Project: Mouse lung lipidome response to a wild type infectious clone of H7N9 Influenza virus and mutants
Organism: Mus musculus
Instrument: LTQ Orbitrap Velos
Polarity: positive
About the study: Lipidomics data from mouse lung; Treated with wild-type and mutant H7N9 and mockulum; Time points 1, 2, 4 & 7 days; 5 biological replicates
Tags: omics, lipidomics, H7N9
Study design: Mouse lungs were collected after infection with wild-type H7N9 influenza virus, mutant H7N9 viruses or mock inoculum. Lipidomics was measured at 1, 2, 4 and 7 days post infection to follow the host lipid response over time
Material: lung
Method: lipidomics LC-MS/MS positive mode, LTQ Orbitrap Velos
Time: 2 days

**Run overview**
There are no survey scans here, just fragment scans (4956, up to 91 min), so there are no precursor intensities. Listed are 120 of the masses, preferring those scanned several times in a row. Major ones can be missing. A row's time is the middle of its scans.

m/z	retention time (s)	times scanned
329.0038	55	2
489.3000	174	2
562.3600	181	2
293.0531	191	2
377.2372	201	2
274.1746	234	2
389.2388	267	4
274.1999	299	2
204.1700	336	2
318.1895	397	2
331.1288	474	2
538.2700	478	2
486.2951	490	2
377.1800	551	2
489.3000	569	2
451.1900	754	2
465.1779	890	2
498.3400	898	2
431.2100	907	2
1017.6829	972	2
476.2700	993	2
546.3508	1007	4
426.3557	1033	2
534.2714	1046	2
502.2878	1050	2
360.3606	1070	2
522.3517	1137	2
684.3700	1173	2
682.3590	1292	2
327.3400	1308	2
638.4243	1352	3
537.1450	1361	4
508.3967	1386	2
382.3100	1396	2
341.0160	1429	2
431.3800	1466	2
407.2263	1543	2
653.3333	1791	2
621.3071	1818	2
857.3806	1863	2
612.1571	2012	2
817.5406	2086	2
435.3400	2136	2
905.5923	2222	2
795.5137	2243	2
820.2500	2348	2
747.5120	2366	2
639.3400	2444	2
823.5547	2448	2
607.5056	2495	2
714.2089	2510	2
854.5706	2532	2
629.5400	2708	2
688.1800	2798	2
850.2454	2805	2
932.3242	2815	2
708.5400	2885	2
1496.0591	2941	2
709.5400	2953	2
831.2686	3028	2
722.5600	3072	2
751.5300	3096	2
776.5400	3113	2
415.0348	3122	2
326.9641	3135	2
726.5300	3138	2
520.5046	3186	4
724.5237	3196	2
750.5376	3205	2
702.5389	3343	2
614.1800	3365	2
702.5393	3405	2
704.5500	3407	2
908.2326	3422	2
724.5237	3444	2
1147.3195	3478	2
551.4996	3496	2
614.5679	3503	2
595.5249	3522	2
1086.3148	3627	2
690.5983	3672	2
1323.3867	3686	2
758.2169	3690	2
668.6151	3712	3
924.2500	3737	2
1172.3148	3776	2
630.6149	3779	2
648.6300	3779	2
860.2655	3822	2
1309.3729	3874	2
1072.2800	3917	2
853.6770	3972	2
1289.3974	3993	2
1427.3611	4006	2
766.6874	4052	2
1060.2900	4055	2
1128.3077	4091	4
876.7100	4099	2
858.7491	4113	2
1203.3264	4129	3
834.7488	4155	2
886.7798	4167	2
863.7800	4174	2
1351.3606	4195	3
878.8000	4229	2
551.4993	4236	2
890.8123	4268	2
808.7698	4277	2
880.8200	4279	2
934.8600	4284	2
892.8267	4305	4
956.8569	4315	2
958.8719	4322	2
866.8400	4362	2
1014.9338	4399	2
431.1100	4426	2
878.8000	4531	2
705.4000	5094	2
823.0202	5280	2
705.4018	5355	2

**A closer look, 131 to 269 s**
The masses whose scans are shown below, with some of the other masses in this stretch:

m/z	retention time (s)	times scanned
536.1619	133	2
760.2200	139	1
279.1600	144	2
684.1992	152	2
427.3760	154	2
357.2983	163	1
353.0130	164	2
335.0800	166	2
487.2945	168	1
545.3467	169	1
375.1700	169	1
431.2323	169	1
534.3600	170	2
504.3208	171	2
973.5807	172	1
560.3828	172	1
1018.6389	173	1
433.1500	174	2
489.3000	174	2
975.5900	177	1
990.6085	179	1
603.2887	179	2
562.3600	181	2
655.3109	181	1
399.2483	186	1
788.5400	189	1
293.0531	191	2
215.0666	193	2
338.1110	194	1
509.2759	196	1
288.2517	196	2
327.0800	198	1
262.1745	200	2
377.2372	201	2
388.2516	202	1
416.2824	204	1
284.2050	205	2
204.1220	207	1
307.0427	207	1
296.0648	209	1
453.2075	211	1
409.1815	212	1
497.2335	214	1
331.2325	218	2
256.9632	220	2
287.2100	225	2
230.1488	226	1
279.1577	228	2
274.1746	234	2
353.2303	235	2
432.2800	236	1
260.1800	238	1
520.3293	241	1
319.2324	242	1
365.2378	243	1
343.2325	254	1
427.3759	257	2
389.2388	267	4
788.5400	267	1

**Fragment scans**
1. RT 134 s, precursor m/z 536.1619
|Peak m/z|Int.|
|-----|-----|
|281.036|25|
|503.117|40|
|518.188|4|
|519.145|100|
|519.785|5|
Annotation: Reads as siloxane background ion. This scan alone may not settle the call.

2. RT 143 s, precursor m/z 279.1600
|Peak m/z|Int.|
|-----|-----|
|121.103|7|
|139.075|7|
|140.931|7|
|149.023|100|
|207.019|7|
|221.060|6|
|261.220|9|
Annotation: Candidate ion formulas, none certain: C13H27O4S+ 0.16.

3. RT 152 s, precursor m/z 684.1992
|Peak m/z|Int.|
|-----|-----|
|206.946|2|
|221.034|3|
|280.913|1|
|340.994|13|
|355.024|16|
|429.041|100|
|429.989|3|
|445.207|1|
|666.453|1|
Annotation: Reads as siloxane background ion. This scan alone may not settle the call.

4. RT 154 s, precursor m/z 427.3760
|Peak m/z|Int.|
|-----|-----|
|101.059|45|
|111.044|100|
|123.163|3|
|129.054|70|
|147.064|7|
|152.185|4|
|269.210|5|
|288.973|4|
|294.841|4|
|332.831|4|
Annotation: C26H51O4+; most likely C26H50O4 as [M+H]+. No structure assigned. Likely class: Fatty Acyls.
Possible structures for C26H50O4 [M+H]+ (probability): bis(8-methylnonyl) hexanedioate, CC(C)CCCCCCCOC(=O)CCCCC(=O)OCCCCCCCC(C)C (21%); didecyl hexanedioate, CCCCCCCCCCOC(=O)CCCCC(=O)OCCCCCCCCCC (8%); bis(5-methyl-2-propan-2-ylhexyl) hexanedioate, CC(C)CCC(COC(=O)CCCCC(=O)OCC(CCC(C)C)C(C)C)C(C)C (3%); none of these (68%)
Assigned peaks: 269.210 C16H29O3+; 147.064 C6H11O4+; 129.054 C6H9O3+; 111.044 C6H7O2+; 101.059 C5H9O2+

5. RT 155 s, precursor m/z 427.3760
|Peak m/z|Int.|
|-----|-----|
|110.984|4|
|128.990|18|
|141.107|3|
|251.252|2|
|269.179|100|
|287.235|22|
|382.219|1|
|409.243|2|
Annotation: Composition C26H51O4+; not identified further. This scan alone may not settle the call. Some main peaks are unassigned, so the spectrum may be mixed.

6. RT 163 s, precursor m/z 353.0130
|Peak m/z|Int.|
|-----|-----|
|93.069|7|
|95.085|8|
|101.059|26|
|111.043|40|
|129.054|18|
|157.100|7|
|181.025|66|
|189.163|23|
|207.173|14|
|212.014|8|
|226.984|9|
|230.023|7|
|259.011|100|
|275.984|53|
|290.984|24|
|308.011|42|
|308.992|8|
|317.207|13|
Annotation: Low-mass fragments fit 111.043 C6H7O2+, 101.059 C5H9O2+, 95.085 C7H11+, 93.069 C7H9+.

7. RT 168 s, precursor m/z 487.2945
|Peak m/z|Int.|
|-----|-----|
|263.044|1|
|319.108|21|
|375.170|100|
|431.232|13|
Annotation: C29H44O4P+; most likely C29H43O4P as [M+H]+. No structure assigned. Likely class: Organic phosphoric acids and derivatives.
Possible structures for C29H43O4P [M+H]+ (probability): CC(C)(C)c1cc2c(c(C(C)(C)C)c1)OP(=O)(O)Oc1c(cc(C(C)(C)C)cc1C(C)(C)C)C2 (33%); CC(C)(C)c1ccc2c(C(C)(C)C)c1Cc1c(C(C)(C)C)ccc(c1C(C)(C)C)OP(=O)(O)O2 (4%); COP1(=O)Oc2c(cc(C(C)(C)C)cc2C(C)(C)C)-c2cc(C(C)(C)C)cc(C(C)(C)C)c2O1 (4%); CC(C)(C)c1cc2c(c(C(C)(C)C)c1)Cc1c(cc(C(C)(C)C)cc1C(C)(C)C)OP(=O)(O)O2 (4%); none of these (55%)
Assigned peaks: 431.232 C25H36O4P+ (C4H8 lost); 375.170 C21H28O4P+; 319.108 C17H20O4P+

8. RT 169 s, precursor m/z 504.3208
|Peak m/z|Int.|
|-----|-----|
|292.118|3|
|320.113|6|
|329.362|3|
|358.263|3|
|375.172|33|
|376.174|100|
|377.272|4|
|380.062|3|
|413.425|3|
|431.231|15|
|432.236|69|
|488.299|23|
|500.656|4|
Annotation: Tentative composition C29H47NO4P+. This ion alone may not settle the call. Some main peaks are unassigned, so the spectrum may be mixed.

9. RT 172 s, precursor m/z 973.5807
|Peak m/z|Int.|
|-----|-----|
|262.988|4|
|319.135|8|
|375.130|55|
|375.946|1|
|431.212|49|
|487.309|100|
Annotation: C58H87O8P2+; most likely C29H43O4P as [2M+H]+. No structure assigned. This ion alone may not settle the call.

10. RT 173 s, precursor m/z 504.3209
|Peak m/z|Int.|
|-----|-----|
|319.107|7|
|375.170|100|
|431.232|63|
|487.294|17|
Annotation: Tentative composition C29H47NO4P+.
Possible structures for C29H43O4P [M+NH4]+ (probability): CC(C)(C)c1cc2c(c(C(C)(C)C)c1)OP(=O)(O)Oc1c(cc(C(C)(C)C)cc1C(C)(C)C)C2 (29%); none of these (71%)
Assigned peaks: 487.294 C29H44O4P+ (NH3 lost); 431.232 C25H36O4P+ (C4H11N lost); 375.170 C21H28O4P+; 319.107 C17H20O4P+

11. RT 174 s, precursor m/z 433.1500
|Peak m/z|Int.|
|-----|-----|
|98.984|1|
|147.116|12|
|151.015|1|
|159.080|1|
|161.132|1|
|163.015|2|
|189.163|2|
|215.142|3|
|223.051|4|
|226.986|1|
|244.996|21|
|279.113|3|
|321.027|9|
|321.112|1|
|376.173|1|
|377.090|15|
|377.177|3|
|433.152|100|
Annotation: Neutral losses: C4H8 to 377.090. Low-mass fragments fit 161.132 C12H17+, 147.116 C11H15+.

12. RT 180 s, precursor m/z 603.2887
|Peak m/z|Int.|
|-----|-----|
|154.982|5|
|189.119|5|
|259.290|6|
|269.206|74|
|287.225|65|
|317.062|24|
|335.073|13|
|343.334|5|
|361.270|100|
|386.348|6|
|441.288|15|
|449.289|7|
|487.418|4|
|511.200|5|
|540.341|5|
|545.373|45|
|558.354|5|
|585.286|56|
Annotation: Tentative composition C29H48O11P+. This scan alone may not settle the call.

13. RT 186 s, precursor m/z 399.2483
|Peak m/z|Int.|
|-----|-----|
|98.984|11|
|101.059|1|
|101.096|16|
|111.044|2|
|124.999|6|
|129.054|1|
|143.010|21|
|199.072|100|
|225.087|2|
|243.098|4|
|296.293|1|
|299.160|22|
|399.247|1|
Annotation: [M+H]+ of Tri(butoxyethyl)phosphate (C18H39O7P); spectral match. CCCCOCCOP(=O)(OCCOCCCC)OCCOCCCC. (Organic acids and derivatives / Organic phosphoric acids and derivatives).
Assigned peaks: 399.247 C18H40O7P+ (precursor); 299.160 C12H28O6P+; 243.098 C8H20O6P+; 199.072 C6H16O5P+; 143.010 C2H8O5P+; 124.999 C2H6O4P+; 101.096 C6H13O+; 98.984 H4O4P+

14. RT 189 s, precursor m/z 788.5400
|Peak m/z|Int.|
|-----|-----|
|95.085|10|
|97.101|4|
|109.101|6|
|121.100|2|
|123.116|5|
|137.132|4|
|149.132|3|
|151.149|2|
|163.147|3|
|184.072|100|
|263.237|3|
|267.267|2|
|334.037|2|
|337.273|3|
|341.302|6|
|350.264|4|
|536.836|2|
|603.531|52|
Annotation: Level 3: PS 36:2 | C42H78NO10P | [M+H]+.
Assigned peaks: 603.531 C39H71O4+; 341.302 C21H41O3+; 123.116 C9H15+; 109.101 C8H13+; 95.085 C7H11+

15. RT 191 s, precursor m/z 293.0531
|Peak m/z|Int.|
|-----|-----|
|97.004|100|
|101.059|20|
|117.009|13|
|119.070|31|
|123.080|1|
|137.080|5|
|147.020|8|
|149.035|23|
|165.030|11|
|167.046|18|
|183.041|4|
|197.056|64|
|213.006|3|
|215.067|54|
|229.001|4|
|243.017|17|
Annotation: Low-mass fragments fit 119.070 C5H11O3+, 101.059 C5H9O2+. Candidate ion formulas, none certain: C7H19O8P2+ 0.38; C12H15NaO5P+ 0.12.

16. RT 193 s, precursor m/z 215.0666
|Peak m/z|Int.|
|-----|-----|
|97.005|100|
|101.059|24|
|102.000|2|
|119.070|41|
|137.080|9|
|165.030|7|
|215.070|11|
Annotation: Tentative composition C6H16O6P+. Likely class: Organic phosphonic acids and derivatives.
Assigned peaks: 165.030 C5H10O4P+; 119.070 C5H11O3+ (CH5O3P lost); 101.059 C5H9O2+; 97.005 CH6O3P+

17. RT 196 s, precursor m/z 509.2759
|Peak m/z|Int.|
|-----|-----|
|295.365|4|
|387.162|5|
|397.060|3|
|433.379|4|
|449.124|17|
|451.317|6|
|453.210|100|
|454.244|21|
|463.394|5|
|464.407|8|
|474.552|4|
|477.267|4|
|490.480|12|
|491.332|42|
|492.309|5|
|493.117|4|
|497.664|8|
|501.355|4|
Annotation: Tentative composition C29H43NaO4P+. This ion alone may not settle the call.

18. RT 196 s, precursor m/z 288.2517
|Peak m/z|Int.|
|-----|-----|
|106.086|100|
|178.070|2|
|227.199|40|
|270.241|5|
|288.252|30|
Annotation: [M+H]+ of C16H33NO3; probably Lauryl diethanolamide, CCCCCCCCCCCC(=O)N(CCO)CCO or a near isomer. Likely class: Fatty Acyls.
Possible structures for C16H33NO3 [M+H]+ (probability): Lauryl diethanolamide, CCCCCCCCCCCC(=O)N(CCO)CCO (43%); none of these (57%)
Assigned peaks: 288.252 C16H34NO3+ (precursor); 270.241 C16H32NO2+ (H2O lost); 227.199 C14H27O2+ (C2H7NO lost); 106.086 C4H12NO2+

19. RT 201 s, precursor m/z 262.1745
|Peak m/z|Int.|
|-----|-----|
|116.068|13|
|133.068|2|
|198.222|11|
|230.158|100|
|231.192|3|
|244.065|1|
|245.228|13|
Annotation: Tentative composition C11H24N3O4+. This scan alone may not settle the call. Some main peaks are unassigned, so the spectrum may be mixed.

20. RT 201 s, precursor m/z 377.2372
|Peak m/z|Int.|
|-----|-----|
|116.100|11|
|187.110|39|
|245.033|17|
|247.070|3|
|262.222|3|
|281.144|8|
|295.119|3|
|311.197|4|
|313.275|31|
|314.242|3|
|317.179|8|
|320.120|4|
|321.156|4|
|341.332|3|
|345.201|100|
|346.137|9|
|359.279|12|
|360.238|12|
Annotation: Tentative composition C16H33N4O6+. This scan alone may not settle the call.

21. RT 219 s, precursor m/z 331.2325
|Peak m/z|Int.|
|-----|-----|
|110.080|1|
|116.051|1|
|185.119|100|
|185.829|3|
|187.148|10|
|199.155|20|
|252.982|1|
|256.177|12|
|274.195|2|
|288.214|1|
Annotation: Candidate ion formulas, none certain: C15H31N4O4+ 0.23.

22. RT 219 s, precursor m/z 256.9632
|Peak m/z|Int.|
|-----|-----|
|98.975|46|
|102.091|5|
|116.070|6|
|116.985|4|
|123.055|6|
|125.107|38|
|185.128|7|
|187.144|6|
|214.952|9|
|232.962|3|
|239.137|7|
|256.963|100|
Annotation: Reads as inorganic or metal-containing ion. This scan alone may not settle the call.

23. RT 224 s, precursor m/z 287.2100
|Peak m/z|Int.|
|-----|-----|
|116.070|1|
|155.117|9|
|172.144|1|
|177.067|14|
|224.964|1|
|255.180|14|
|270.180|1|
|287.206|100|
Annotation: Low-mass fragments fit 155.117 C8H15N2O+.

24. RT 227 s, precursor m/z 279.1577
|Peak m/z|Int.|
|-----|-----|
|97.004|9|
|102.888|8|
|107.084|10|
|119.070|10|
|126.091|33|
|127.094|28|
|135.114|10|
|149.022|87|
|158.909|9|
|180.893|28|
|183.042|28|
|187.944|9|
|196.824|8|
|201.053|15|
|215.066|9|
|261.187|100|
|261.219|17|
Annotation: Composition C16H23O4+; not identified further. This scan alone may not settle the call.

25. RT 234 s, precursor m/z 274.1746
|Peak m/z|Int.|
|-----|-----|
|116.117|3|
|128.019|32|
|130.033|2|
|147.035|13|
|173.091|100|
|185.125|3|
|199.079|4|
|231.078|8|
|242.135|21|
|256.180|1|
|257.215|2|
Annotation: Tentative composition C12H24N3O4+. This scan alone may not settle the call.
Assigned peaks: 173.091 C7H13N2O3+

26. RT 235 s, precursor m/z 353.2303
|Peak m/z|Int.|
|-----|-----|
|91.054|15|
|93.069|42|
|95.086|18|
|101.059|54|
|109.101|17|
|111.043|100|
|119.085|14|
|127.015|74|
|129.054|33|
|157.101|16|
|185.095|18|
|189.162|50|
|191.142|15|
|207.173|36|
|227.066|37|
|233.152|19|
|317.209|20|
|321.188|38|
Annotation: Tentative composition C20H33O5+.
Assigned peaks: 317.209 C20H29O3+ (2 H2O lost); 233.152 C15H21O2+; 207.173 C14H23O+; 191.142 C13H19O+; 189.162 C14H21+; 185.095 C13H13O+; 157.101 C12H13+; 129.054 C6H9O3+; 119.085 C9H11+; 111.043 C6H7O2+; 109.101 C8H13+; 101.059 C5H9O2+; 95.086 C7H11+; 93.069 C7H9+; 91.054 C7H7+

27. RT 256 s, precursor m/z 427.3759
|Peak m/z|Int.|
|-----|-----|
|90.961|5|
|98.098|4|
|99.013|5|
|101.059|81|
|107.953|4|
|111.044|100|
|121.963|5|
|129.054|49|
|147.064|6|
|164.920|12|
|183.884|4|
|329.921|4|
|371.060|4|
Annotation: C26H51O4+; most likely C26H50O4 as [M+H]+. No structure assigned. Likely class: Fatty Acyls.
Possible structures for C26H50O4 [M+H]+ (probability): bis(8-methylnonyl) hexanedioate, CC(C)CCCCCCCOC(=O)CCCCC(=O)OCCCCCCCC(C)C (21%); didecyl hexanedioate, CCCCCCCCCCOC(=O)CCCCC(=O)OCCCCCCCCCC (8%); bis(5-methyl-2-propan-2-ylhexyl) hexanedioate, CC(C)CCC(COC(=O)CCCCC(=O)OCC(CCC(C)C)C(C)C)C(C)C (3%); none of these (68%)
Assigned peaks: 147.064 C6H11O4+; 129.054 C6H9O3+; 111.044 C6H7O2+; 101.059 C5H9O2+

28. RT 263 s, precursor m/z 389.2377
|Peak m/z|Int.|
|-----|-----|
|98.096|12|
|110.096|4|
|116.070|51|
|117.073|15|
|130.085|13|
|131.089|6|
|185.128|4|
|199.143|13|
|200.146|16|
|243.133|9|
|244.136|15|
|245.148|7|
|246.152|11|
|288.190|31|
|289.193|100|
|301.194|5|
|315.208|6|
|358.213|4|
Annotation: Low-mass fragments fit 116.070 C5H10NO2+, 98.096 C6H12N+.

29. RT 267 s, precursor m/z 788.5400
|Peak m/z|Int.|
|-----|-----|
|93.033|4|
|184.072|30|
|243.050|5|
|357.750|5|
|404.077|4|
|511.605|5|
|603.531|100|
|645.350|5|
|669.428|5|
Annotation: [M+H]+ of PS 36:2, C42H78NO10P (rule-based lipid annotation).
Assigned peaks: 603.531 C39H71O4+; 93.033 C6H5O+

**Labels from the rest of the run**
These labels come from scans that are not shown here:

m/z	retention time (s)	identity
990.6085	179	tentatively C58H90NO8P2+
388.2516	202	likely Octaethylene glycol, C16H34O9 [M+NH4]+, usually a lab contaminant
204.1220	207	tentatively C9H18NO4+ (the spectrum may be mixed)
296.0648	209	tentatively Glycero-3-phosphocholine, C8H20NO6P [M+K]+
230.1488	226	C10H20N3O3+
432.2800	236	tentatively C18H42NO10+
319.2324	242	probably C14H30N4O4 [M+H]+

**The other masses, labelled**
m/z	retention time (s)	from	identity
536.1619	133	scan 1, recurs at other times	probably a siloxane background ion (perhaps background, or a peak's tail)
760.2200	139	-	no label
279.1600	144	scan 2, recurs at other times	no label (perhaps background, or a peak's tail)
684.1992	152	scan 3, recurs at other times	probably a siloxane background ion (perhaps background, or a peak's tail)
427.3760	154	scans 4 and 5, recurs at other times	probably C26H50O4 [M+H]+ (perhaps background, or a peak's tail)
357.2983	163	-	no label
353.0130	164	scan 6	no label
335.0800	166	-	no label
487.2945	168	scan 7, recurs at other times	probably C29H43O4P [M+H]+ (perhaps background, or a peak's tail)
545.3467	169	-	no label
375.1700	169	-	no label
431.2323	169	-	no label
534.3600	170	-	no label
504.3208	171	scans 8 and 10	tentatively C29H47NO4P+ (the spectrum may be mixed)
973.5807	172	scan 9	probably C29H43O4P [2M+H]+
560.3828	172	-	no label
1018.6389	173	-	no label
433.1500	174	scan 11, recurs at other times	no label (perhaps background, or a peak's tail)
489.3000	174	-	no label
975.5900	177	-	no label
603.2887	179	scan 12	tentatively C29H48O11P+
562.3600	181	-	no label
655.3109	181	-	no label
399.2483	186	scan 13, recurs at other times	putatively Tri(butoxyethyl)phosphate, C18H39O7P [M+H]+, usually a lab contaminant (perhaps background, or a peak's tail)
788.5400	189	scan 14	PS 36:2, C42H78NO10P [M+H]+
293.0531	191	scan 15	no label
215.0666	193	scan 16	tentatively C6H16O6P+
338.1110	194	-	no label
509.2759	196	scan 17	tentatively C29H43NaO4P+
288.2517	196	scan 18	likely Lauryl diethanolamide or an isomer, C16H33NO3 [M+H]+, usually a lab contaminant
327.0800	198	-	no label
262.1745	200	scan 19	tentatively C11H24N3O4+ (the spectrum may be mixed)
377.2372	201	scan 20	tentatively C16H33N4O6+
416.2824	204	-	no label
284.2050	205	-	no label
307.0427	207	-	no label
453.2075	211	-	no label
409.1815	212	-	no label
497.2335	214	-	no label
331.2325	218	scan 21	no label
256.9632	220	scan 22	probably an inorganic or metal-containing ion
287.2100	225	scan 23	no label
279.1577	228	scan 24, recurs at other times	probably C16H23O4+ (perhaps background, or a peak's tail)
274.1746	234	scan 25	tentatively C12H24N3O4+
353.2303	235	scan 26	tentatively C20H33O5+
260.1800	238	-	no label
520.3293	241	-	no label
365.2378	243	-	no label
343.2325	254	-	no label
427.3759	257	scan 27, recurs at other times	probably C26H50O4 [M+H]+ (perhaps background, or a peak's tail)
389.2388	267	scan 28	no label
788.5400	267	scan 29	PS 36:2, C42H78NO10P [M+H]+